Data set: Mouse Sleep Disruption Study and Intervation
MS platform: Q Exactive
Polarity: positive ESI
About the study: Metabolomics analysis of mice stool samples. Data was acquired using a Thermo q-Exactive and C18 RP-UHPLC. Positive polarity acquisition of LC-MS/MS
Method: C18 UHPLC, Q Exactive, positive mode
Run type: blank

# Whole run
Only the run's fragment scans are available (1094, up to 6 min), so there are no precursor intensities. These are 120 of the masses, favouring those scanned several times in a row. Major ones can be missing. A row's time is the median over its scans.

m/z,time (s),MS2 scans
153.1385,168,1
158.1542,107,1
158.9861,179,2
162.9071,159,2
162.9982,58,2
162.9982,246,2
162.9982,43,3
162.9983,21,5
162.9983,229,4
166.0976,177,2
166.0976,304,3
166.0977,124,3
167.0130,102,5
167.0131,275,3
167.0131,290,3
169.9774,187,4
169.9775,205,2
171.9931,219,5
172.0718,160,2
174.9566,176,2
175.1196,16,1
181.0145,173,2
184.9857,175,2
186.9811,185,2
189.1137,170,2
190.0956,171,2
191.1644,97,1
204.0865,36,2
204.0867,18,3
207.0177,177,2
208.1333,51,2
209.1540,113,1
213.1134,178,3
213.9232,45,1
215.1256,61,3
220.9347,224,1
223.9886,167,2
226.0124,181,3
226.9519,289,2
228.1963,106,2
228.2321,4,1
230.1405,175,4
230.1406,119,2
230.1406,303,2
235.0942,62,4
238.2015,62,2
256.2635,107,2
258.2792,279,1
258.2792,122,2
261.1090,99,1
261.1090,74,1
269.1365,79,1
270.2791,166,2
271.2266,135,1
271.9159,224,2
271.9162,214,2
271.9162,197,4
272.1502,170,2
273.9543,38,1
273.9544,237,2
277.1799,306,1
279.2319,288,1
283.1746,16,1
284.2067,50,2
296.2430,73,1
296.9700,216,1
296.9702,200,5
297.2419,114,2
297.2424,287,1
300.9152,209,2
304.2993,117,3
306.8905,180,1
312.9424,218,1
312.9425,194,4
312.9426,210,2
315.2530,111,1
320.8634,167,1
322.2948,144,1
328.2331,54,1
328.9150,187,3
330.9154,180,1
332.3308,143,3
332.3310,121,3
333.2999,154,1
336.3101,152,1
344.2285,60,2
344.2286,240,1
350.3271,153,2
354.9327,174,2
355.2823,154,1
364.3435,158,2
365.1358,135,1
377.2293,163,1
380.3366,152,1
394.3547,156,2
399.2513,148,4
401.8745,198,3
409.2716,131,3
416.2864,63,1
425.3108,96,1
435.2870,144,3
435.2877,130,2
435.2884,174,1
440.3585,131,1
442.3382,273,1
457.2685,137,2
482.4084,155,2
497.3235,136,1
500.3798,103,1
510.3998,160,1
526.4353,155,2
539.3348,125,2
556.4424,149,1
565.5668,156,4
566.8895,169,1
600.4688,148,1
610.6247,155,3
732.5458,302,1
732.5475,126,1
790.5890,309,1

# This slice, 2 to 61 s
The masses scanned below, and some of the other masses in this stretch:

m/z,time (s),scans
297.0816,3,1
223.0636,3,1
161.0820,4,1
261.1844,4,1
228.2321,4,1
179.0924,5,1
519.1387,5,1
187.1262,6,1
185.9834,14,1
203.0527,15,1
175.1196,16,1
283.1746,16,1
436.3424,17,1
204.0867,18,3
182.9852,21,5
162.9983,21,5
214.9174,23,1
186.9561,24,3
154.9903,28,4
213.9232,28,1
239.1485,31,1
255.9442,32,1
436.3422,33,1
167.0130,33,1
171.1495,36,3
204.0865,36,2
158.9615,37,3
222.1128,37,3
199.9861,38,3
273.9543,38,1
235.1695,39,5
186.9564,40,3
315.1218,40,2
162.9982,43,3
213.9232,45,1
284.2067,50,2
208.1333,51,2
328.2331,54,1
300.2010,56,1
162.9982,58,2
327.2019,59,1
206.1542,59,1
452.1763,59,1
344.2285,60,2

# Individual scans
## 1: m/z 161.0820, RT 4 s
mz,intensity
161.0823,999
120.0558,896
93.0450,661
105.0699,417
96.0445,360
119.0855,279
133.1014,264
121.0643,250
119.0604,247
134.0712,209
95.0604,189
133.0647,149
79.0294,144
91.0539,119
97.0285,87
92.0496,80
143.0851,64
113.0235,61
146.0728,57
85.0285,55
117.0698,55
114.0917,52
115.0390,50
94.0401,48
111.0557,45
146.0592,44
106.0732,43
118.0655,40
The ion is C8H9N4+.
Annotated peaks: 79.0294: C4H3N2+ loss of C4H6N2 | 92.0496: C6H6N+ loss of C2H3N3 | 93.0450: C5H5N2+ loss of C3H4N2 | 94.0401: C4H4N3+ loss of C4H5N | 95.0604: C5H7N2+ loss of C3H2N2 | 119.0604: C7H7N2+ loss of CH2N2 | 120.0558: C6H6N3+ loss of C2H3N | 121.0643: C6H7N3+• | 133.0647: C7H7N3+• | 134.0712: C7H8N3+ loss of HCN | 161.0823: C8H9N4+ (precursor)

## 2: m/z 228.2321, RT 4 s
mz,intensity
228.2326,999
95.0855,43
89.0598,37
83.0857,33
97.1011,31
The ion is C14H30NO+.
Annotated peaks: 83.0857: C6H11+ loss of C8H19NO | 95.0855: C7H11+ | 97.1011: C7H13+ loss of C7H17NO | 228.2326: C14H30NO+ (precursor)

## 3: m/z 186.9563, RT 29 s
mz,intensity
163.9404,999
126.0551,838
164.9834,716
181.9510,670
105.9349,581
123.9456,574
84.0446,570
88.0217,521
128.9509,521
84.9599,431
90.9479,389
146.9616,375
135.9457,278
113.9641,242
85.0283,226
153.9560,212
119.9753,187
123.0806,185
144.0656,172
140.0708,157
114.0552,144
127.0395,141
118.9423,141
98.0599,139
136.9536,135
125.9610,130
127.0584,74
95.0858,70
Likely inorganic or metal-containing ion.

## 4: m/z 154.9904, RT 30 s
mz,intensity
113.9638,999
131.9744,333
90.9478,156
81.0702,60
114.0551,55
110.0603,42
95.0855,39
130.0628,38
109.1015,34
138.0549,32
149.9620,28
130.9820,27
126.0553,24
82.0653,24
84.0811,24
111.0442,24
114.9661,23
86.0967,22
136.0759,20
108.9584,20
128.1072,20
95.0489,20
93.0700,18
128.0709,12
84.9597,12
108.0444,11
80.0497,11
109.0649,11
Likely inorganic or metal-containing ion.

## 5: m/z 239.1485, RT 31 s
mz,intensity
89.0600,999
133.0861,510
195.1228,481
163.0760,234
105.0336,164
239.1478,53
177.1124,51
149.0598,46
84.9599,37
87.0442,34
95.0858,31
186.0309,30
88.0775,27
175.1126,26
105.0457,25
[M+H]+ of C10H22O6, probably pentaethylene glycol, OCCOCCOCCOCCOCCO. Likely class: Organooxygen compounds.
Annotated peaks: 89.0600: C4H9O2+ (piece *CCOCCO) | 105.0336: C7H5O+ | 133.0861: C6H13O3+ (piece *CCOCCOCCO) | 177.1124: C8H17O4+ (piece *CCOCCOCCOCCO) | 195.1228: C8H19O5+ loss of C2H4O | 239.1478: C10H23O6+ (precursor)
Ranked candidates for C10H22O6 [M+H]+: pentaethylene glycol, OCCOCCOCCOCCOCCO: 0.76 | not listed: 0.24

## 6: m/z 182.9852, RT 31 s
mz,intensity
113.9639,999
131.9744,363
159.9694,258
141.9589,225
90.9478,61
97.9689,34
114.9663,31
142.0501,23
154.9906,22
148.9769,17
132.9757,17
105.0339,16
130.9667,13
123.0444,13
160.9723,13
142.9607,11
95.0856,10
Likely inorganic or metal-containing ion.

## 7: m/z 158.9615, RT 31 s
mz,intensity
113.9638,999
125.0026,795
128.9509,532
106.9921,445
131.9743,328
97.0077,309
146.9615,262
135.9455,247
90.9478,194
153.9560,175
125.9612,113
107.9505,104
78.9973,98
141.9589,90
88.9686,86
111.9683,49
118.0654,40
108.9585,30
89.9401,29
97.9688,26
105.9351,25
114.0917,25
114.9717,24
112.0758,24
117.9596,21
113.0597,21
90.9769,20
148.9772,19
Likely salt cluster ion.

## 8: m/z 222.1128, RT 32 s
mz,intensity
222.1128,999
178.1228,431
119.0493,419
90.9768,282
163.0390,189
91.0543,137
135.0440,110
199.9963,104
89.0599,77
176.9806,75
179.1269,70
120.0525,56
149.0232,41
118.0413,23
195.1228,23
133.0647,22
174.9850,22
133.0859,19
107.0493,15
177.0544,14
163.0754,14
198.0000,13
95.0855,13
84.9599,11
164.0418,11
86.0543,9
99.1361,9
Best ion formula, uncertain: C12H16NO3+.
Annotated peaks: 91.0543: C7H7+ loss of C5H9NO3 | 119.0493: C8H7O+ loss of C4H9NO2 | 133.0647: C9H9O+ loss of C3H7NO2 | 135.0440: C8H7O2+ loss of C4H9NO | 149.0232: C8H5O3+ loss of C4H11N | 163.0390: C9H7O3+ loss of C3H9N | 178.1228: C11H16NO+ loss of CO2 | 222.1128: C12H16NO3+ (precursor)

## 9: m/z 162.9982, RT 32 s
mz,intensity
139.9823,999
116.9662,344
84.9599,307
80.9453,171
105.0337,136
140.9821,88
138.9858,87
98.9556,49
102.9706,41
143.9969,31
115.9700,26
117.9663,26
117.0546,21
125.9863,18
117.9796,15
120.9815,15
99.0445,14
Likely inorganic or metal-containing ion.

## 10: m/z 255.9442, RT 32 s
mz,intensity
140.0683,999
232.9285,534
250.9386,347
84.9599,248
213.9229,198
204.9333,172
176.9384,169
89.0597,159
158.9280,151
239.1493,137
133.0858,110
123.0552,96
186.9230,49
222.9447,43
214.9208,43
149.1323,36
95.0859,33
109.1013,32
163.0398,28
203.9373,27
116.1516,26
Likely inorganic or metal-containing ion.

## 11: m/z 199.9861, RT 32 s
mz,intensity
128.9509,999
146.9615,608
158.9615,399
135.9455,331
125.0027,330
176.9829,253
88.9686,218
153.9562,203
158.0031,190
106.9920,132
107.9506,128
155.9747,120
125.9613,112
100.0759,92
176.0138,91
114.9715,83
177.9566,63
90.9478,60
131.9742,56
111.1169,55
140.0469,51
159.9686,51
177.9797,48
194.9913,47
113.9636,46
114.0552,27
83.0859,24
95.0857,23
Likely inorganic or metal-containing ion.

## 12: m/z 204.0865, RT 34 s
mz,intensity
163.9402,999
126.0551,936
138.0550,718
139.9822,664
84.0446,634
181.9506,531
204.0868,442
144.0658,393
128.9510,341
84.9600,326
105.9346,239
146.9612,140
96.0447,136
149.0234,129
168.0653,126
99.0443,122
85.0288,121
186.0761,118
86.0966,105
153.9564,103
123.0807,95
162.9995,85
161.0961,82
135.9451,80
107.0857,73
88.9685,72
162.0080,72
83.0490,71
The ion is C8H14NO5+.

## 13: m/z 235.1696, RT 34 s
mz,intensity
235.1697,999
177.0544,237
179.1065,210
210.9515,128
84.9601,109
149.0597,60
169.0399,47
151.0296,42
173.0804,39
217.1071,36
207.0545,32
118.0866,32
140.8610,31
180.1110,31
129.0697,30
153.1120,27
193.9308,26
The ion is C15H23O2+. A better scan would help confirm this.

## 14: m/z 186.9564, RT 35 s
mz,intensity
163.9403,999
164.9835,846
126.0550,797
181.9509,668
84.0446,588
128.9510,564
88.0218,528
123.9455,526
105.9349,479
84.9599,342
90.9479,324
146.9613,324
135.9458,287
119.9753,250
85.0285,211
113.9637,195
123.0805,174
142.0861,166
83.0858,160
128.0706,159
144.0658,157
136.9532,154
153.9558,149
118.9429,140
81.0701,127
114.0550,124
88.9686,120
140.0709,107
Likely inorganic or metal-containing ion.

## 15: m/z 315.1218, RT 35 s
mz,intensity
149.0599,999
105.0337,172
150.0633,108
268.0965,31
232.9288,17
[M+H]+ of C18H18O5, probably Diethylene glycol dibenzoate, O=C(OCCOCCOC(=O)c1ccccc1)c1ccccc1.
Annotated peaks: 105.0337: C7H5O+ benzoyl | 149.0599: C9H9O2+ (piece *CCOC(=O)c1ccccc1)
Ranked candidates for C18H18O5 [M+H]+: Diethylene glycol dibenzoate, O=C(OCCOCCOC(=O)c1ccccc1)c1ccccc1: 0.84 | not listed: 0.16

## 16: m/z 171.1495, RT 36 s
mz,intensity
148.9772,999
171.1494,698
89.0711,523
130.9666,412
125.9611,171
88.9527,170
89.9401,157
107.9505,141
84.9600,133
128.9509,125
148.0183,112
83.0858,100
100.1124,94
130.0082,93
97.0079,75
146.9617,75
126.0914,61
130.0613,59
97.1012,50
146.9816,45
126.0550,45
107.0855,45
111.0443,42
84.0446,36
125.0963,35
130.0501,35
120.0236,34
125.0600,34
Likely formula C9H18N2O ([M+H]+, ion C9H19N2O+). Much of the strong signal is not assigned to this ion.

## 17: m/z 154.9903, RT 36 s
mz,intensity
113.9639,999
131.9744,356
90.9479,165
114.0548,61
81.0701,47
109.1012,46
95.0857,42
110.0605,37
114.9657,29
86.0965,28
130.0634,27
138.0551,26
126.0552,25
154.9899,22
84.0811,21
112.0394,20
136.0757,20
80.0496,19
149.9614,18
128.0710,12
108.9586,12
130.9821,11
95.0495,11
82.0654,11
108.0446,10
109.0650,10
Likely inorganic or metal-containing ion.

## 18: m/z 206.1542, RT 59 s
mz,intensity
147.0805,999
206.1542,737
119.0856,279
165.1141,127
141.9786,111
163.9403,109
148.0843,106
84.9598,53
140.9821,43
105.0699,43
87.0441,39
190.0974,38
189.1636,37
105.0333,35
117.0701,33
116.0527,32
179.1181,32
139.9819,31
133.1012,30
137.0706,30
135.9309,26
The ion is C13H20NO+.
Annotated peaks: 105.0699: C8H9+ loss of C5H11NO | 119.0856: C9H11+ loss of C4H9NO | 147.0805: C10H11O+ loss of C3H9N | 165.1141: C10H15NO+• | 206.1542: C13H20NO+ (precursor)
Ranked candidates for C13H20NO [M]+: trimethyl-(2-methyl-3-oxo-3-phenylpropyl)azanium, CC(C[N+](C)(C)C)C(=O)c1ccccc1: 0.09 | CC(C)(C(=O)c1ccccc1)[N+](C)(C)C (in silico): 0.03 | not listed: 0.88

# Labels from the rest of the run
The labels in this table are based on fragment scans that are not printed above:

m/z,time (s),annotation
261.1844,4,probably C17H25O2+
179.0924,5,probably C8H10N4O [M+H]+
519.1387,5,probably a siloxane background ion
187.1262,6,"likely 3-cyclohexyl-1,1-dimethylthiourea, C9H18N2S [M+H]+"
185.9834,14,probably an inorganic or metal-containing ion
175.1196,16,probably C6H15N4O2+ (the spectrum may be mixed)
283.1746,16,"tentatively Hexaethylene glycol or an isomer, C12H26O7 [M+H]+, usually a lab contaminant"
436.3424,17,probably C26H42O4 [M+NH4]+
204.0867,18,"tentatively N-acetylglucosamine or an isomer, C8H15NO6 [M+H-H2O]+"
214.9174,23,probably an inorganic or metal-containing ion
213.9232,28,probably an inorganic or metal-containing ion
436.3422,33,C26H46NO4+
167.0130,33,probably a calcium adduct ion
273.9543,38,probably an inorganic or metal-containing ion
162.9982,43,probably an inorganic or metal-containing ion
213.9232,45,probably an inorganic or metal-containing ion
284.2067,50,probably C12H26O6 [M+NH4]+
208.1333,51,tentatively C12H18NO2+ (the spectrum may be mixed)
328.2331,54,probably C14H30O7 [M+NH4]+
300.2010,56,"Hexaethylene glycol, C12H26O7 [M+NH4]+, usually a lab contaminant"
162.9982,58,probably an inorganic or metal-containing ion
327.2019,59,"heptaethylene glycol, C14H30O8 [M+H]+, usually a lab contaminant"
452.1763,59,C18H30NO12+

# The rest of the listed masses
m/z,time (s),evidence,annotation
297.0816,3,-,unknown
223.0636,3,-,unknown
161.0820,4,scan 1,C8H9N4+
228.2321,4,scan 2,C14H30NO+
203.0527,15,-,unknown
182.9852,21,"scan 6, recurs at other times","probably an inorganic or metal-containing ion (perhaps background, or a peak's tail)"
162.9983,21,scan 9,probably an inorganic or metal-containing ion
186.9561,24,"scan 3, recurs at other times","probably an inorganic or metal-containing ion (perhaps background, or a peak's tail)"
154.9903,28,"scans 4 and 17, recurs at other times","probably an inorganic or metal-containing ion (perhaps background, or a peak's tail)"
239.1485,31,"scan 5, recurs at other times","likely pentaethylene glycol, C10H22O6 [M+H]+, usually a lab contaminant (perhaps background, or a peak's tail)"
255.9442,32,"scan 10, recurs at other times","probably an inorganic or metal-containing ion (perhaps background, or a peak's tail)"
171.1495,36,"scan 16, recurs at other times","probably C9H18N2O [M+H]+ (the spectrum may be mixed) (perhaps background, or a peak's tail)"
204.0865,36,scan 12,probably C8H14NO5+
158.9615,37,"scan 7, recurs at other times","probably a salt cluster ion (perhaps background, or a peak's tail)"
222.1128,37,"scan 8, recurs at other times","tentatively C12H16NO3+ (perhaps background, or a peak's tail)"
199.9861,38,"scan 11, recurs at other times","probably an inorganic or metal-containing ion (perhaps background, or a peak's tail)"
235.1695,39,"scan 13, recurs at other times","probably C15H23O2+ (perhaps background, or a peak's tail)"
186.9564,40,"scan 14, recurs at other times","probably an inorganic or metal-containing ion (perhaps background, or a peak's tail)"
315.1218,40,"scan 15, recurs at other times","likely Diethylene glycol dibenzoate, C18H18O5 [M+H]+, usually a lab contaminant (perhaps background, or a peak's tail)"
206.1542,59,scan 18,C13H20NO+
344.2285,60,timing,"probably [M+NH4]+ of the molecule that gives 327.2019 (heptaethylene glycol), usually a lab contaminant"

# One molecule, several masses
- At 59 s, 2 masses probably come from one molecule, heptaethylene glycol (C14H30O8), usually a lab contaminant: 327.2019 [M+H]+ and 344.2285 [M+NH4]+.